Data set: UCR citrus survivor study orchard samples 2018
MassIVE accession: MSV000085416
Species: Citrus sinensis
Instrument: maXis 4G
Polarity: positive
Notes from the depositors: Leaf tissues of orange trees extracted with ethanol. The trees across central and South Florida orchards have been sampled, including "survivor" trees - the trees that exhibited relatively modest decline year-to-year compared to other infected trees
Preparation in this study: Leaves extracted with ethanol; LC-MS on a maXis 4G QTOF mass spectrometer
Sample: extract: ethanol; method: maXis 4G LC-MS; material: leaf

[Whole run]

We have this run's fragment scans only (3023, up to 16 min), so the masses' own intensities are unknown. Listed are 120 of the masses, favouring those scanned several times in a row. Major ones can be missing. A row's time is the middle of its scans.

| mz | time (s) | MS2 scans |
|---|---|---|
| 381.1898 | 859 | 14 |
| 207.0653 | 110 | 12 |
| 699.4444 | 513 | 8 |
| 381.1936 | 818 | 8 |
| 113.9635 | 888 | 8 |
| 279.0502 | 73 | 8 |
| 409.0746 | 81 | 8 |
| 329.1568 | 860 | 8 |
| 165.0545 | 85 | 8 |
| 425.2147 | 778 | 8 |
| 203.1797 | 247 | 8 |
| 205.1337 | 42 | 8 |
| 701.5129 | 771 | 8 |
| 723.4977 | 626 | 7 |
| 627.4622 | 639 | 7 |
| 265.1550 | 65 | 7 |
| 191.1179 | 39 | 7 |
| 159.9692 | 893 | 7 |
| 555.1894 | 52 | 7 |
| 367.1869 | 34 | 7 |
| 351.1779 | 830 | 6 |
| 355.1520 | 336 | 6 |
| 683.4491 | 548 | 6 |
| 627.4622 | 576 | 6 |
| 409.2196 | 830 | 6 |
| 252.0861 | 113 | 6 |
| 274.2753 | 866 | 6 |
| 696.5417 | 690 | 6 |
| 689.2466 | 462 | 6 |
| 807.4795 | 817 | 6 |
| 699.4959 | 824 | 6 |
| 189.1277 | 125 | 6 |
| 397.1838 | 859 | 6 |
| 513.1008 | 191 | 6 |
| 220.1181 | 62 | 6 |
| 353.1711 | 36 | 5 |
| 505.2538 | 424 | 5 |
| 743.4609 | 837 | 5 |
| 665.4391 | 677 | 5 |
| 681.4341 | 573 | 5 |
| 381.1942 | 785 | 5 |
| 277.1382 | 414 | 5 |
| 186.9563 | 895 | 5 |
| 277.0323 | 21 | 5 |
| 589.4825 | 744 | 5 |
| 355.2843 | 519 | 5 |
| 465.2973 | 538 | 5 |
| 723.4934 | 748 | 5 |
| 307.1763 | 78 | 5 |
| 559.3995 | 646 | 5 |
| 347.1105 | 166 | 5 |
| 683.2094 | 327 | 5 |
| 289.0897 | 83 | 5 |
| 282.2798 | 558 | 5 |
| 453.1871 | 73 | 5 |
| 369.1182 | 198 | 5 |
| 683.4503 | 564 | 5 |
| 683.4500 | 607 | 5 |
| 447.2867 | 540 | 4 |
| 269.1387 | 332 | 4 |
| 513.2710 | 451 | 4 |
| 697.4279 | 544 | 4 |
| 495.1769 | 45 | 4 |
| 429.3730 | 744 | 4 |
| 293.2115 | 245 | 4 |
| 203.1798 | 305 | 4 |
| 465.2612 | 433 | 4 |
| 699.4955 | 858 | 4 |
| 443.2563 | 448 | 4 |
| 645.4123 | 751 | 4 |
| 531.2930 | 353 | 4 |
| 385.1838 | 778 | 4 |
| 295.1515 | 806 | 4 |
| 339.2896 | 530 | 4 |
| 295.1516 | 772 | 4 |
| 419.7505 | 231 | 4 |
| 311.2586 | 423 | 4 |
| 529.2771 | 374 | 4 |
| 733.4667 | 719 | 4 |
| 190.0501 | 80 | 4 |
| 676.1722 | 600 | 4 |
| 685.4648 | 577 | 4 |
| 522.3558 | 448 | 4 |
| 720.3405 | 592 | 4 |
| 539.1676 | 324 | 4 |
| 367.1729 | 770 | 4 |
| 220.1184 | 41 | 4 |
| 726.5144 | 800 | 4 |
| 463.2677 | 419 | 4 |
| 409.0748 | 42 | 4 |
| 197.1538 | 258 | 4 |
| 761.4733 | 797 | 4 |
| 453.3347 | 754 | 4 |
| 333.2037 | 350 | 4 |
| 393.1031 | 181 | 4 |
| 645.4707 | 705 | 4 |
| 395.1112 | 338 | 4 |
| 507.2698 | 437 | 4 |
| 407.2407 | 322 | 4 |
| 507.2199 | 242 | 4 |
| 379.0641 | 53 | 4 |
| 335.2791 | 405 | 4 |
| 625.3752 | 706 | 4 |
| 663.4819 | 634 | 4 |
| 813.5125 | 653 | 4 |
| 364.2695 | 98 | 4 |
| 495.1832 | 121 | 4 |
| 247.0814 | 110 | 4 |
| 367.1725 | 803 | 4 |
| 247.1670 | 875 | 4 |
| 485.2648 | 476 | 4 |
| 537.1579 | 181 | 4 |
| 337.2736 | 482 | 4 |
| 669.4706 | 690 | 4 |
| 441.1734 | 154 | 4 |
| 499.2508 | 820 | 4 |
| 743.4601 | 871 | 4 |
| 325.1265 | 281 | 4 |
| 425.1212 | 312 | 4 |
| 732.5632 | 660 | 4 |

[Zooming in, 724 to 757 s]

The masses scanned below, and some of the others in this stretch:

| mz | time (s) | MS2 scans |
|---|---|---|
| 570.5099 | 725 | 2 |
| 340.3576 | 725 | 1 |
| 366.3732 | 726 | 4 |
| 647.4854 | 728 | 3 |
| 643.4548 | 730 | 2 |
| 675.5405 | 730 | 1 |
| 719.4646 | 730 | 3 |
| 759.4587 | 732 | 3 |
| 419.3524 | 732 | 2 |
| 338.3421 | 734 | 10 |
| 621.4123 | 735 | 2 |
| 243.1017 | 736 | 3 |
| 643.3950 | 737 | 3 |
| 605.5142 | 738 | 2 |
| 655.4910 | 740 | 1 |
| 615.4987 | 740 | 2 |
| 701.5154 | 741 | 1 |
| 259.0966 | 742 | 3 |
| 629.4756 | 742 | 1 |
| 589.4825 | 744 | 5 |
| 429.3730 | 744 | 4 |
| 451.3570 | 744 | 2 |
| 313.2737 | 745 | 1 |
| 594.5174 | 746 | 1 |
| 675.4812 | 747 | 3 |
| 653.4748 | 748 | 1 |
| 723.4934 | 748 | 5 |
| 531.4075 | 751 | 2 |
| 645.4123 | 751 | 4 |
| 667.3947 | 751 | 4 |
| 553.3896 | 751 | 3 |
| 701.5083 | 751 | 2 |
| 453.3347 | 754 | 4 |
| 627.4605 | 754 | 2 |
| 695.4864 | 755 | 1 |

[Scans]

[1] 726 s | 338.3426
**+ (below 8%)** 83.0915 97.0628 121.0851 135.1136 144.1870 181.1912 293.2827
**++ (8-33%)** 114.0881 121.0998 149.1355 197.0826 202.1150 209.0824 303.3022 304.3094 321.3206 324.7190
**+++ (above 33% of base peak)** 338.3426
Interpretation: Best ion formula, uncertain: C22H44NO+. This scan alone may not settle the call.

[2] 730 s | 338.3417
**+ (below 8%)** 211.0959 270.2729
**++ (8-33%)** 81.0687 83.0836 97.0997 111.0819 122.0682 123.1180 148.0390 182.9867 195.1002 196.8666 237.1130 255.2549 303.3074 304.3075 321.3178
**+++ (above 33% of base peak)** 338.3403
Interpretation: Best ion formula, uncertain: C22H44NO+.

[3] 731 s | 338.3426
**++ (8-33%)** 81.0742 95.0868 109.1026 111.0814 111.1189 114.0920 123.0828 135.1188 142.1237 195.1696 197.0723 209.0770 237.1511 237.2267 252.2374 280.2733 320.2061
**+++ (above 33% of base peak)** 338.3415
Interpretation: The ion is C22H44NO+. This scan alone may not settle the call.

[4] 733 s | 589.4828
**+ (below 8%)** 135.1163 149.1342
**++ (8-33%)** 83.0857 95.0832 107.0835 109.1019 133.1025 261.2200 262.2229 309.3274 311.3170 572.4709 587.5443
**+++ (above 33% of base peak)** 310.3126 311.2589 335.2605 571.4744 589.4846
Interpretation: Best ion formula, uncertain: C37H65O5+.

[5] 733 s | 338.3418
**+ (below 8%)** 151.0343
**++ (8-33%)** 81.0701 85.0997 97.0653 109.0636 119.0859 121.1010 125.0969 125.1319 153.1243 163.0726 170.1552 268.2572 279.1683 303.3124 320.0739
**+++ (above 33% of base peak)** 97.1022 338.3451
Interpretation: Fragments with one fitting formula: 125.1319 C9H17+, 121.1010 C9H13+, 119.0859 C9H11+, 97.0653 C6H9O+, 81.0701 C6H9+. No confident formula. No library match.

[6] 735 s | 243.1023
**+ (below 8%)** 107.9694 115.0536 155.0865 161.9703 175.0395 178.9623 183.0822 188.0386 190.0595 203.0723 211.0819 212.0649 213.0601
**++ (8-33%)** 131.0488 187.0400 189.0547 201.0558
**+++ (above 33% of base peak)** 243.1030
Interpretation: Neutral losses: C3H6 to 201.0558, C4H8 to 187.0400, C5H8 to 175.0395. Fragments with one fitting formula: 115.0536 C9H7+. No confident formula. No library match.

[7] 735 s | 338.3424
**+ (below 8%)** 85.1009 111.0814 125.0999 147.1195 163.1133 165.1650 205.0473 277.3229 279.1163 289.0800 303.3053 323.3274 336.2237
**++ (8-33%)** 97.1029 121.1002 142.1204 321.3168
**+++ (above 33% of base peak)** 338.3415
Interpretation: The ion is C22H44NO+. This scan alone may not settle the call.

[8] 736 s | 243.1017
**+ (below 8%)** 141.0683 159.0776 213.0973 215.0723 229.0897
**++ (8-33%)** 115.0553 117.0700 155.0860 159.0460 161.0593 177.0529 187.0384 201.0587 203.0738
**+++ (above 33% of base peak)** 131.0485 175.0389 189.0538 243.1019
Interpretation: Best ion formula, uncertain: C15H15O3+. This scan alone may not settle the call.
Peaks:
243.1019 precursor
189.0538 C11H9O3+ (loss of C4H6)
187.0384 C11H7O3+ (loss of C4H8)
175.0389 C10H7O3+ (loss of C5H8)
161.0593 C10H9O2+ (loss of C5H6O)
155.0860 C12H11+ (loss of C3H4O3)
131.0485 C9H7O+
117.0700 C9H9+
Ranked candidates:
Meranzin, COc1ccc2ccc(=O)oc2c1CC(O)C(C)(C)O as [M+H-2H2O]+, p=0.10
Auraptenol, C=C(C)C(O)Cc1c(OC)ccc2ccc(=O)oc12 as [M+H-H2O]+, p=0.04
something else, p=0.86

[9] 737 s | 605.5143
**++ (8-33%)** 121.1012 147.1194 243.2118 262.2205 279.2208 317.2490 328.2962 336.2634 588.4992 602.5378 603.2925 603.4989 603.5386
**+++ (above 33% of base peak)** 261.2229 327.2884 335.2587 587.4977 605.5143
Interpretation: The ion is C38H69O5+. This scan alone may not settle the call.

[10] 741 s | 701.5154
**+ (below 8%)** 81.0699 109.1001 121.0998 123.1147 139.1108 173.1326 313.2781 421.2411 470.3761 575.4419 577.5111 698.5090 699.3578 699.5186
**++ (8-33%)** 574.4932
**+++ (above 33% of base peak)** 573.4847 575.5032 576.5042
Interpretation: Fragments with one fitting formula: 173.1326 C13H17+, 81.0699 C6H9+. No confident formula. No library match.

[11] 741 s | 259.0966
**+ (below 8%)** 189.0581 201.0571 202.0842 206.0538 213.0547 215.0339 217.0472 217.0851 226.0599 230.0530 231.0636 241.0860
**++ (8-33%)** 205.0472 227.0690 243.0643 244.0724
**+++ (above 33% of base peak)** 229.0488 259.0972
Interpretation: Likely formula C15H14O4 ([M+H]+, ion C15H15O4+).
Peaks:
259.0972 precursor
244.0724 C14H12O4+•
243.0643 C14H11O4+ (loss of CH4)
241.0860 C15H13O3+ (loss of H2O)
229.0488 C13H9O4+ (loss of C2H6)
217.0851 C13H13O3+ (loss of C2H2O)
215.0339 C12H7O4+ (loss of C3H8)
213.0547 C13H9O3+ (loss of C2H6O)
Ranked candidates for C15H14O4 [M+H]+:
Xanthoxyletin, COc1c2c(cc3oc(=O)ccc13)OC(C)(C)C=C2, p=0.24
5-Methoxyseselin, COc1cc2c(c3oc(=O)ccc13)C=CC(C)(C)O2, p=0.07
something else, p=0.69

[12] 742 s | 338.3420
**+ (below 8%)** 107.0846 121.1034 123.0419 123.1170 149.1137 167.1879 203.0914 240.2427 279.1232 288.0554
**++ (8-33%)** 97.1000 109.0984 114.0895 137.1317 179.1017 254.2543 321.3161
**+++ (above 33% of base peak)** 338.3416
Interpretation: Best ion formula, uncertain: C22H44NO+.

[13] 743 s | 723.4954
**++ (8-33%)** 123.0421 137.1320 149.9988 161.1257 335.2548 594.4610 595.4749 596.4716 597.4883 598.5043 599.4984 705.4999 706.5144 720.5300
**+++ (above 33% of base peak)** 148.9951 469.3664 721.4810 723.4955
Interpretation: The ion is C41H72O8P+. This scan alone may not settle the call.

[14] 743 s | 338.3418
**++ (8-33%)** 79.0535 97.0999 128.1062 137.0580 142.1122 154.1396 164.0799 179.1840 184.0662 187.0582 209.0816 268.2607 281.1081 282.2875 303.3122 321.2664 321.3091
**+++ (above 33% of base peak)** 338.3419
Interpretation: Best ion formula, uncertain: C22H44NO+. This scan alone may not settle the call.

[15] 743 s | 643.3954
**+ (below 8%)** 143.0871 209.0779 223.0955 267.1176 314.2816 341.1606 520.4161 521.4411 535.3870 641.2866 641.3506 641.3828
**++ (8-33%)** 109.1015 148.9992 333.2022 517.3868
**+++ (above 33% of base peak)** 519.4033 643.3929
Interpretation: Best ion formula, uncertain: C36H55N2O8+.

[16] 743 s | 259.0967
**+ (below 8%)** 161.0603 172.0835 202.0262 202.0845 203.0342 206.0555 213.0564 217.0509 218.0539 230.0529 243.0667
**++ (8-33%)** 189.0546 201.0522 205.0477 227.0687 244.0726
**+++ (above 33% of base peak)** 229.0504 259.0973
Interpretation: Tentative formulas, best first: C15H15O4+, score 0.86. The first would be C15H14O4 as [M+H]+. Assuming C15H15O4+: assigned product ions: 229.0504 C13H9O4+, 203.0342 C11H7O4+, 189.0546 C11H9O3+, 161.0603 C10H9O2+. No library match.

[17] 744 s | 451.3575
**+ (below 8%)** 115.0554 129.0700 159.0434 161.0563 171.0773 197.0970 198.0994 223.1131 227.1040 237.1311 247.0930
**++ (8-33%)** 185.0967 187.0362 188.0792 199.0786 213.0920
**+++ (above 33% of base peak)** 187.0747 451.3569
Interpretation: [M+H]+ of C31H46O2; a weak lead is Phylloquinone, CC(=CCC1=C(C)C(=O)c2ccccc2C1=O)CCCC(C)CCCC(C)CCCC(C)C or something close to it.

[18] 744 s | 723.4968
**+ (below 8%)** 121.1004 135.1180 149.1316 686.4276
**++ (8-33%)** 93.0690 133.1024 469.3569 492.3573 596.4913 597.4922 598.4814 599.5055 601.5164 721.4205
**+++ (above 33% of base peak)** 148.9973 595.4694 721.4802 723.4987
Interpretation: Best ion formula, uncertain: C41H72O8P+. This scan alone may not settle the call.

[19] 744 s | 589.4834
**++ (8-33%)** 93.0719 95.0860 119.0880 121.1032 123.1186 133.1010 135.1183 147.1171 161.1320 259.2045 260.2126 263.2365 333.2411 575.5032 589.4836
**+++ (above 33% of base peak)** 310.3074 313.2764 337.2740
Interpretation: The ion is C37H65O5+.

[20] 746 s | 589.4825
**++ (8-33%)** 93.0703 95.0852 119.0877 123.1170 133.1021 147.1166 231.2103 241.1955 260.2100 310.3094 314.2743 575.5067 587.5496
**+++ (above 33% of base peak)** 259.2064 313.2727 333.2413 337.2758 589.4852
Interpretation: Likely formula C37H64O5 ([M+H]+, ion C37H65O5+). Class: Glycerolipids.
Peaks:
589.4852 precursor
333.2413 C21H33O3+
313.2727 C19H37O3+
259.2064 C18H27O+
241.1955 C18H25+
231.2103 C17H27+
147.1166 C11H15+
133.1021 C10H13+
123.1170 C9H15+
95.0852 C7H11+
93.0703 C7H9+

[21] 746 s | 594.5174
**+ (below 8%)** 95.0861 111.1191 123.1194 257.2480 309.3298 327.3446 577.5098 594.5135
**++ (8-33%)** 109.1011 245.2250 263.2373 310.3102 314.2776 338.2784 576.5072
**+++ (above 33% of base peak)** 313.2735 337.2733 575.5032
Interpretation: Best ion formula, uncertain: C37H69O5+.

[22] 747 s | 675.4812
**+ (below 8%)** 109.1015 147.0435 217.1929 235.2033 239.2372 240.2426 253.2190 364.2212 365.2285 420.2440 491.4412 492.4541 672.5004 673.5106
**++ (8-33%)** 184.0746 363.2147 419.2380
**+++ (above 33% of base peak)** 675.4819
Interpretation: Fragments with one fitting formula: 109.1015 C8H13+. No confident formula. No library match.

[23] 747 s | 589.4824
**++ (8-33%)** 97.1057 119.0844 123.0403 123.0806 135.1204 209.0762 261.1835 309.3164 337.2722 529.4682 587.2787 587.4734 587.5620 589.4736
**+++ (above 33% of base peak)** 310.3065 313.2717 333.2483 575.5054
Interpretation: Best ion formula, uncertain: C37H65O5+. Some main peaks are unassigned, so the spectrum may be mixed.

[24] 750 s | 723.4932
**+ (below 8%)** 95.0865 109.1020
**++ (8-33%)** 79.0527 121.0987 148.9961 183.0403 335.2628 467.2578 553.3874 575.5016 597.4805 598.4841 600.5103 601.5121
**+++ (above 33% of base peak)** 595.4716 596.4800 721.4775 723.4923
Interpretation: A weak lead: PA 36:2, C39H73O8P, [M+Na]+.

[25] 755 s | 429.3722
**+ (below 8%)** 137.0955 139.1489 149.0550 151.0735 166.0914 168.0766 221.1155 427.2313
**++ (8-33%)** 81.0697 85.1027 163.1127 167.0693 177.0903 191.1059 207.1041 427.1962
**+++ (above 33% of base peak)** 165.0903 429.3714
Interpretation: The ion is C29H49O2+.
Peaks:
429.3714 precursor
191.1059 C12H15O2+
177.0903 C11H13O2+
165.0903 C10H13O2+
139.1489 C10H19+
137.0955 C9H13O+
81.0697 C6H9+

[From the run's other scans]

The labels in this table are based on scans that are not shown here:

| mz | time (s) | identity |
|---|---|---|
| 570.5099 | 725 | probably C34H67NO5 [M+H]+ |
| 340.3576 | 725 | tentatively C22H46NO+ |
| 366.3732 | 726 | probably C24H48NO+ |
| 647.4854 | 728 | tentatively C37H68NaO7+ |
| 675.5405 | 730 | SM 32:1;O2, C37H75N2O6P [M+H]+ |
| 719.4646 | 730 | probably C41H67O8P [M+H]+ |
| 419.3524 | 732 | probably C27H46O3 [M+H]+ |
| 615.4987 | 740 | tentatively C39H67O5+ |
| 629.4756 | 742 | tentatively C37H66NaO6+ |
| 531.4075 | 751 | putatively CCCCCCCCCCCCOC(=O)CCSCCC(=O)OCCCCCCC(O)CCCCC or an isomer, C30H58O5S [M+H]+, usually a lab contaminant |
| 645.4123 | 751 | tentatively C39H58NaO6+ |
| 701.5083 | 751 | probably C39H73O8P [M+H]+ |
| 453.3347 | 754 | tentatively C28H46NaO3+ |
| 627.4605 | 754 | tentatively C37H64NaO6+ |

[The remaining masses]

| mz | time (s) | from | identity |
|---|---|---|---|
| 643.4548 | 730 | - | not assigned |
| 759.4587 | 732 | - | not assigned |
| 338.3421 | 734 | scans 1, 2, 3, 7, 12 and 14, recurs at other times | tentatively C22H44NO+ (perhaps background, or a peak's tail) |
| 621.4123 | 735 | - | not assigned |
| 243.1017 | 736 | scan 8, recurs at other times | tentatively C15H15O3+ (perhaps background, or a peak's tail) |
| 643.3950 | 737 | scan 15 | tentatively C36H55N2O8+ |
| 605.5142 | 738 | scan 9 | probably C38H69O5+ |
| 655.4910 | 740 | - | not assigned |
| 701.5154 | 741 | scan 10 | not assigned |
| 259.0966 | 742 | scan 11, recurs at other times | probably C15H14O4 [M+H]+ (perhaps background, or a peak's tail) |
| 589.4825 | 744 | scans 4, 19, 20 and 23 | probably C37H64O5 [M+H]+ |
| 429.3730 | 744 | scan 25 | C29H49O2+ |
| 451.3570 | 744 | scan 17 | tentatively Phylloquinone or an isomer, C31H46O2 [M+H]+ |
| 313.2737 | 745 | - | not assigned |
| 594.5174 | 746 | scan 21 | perhaps an isotope peak of C37H69O5+ |
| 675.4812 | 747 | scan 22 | not assigned |
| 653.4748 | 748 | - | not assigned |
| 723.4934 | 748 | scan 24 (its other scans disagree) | tentatively PA 36:2, C39H73O8P [M+Na]+ |
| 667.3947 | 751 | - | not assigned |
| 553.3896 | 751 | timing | probably [M+Na]+ of the molecule that gives 531.4075 (putatively CCCCCCCCCCCCOC(=O)CCSCCC(=O)OCCCCCCC(O)CCCCC or an isomer), usually a lab contaminant |
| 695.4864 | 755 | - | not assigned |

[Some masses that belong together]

- At 751 s, 2 masses probably come from one molecule, putatively CCCCCCCCCCCCOC(=O)CCSCCC(=O)OCCCCCCC(O)CCCCC or an isomer (C30H58O5S), usually a lab contaminant: 531.4075 [M+H]+ and 553.3896 [M+Na]+.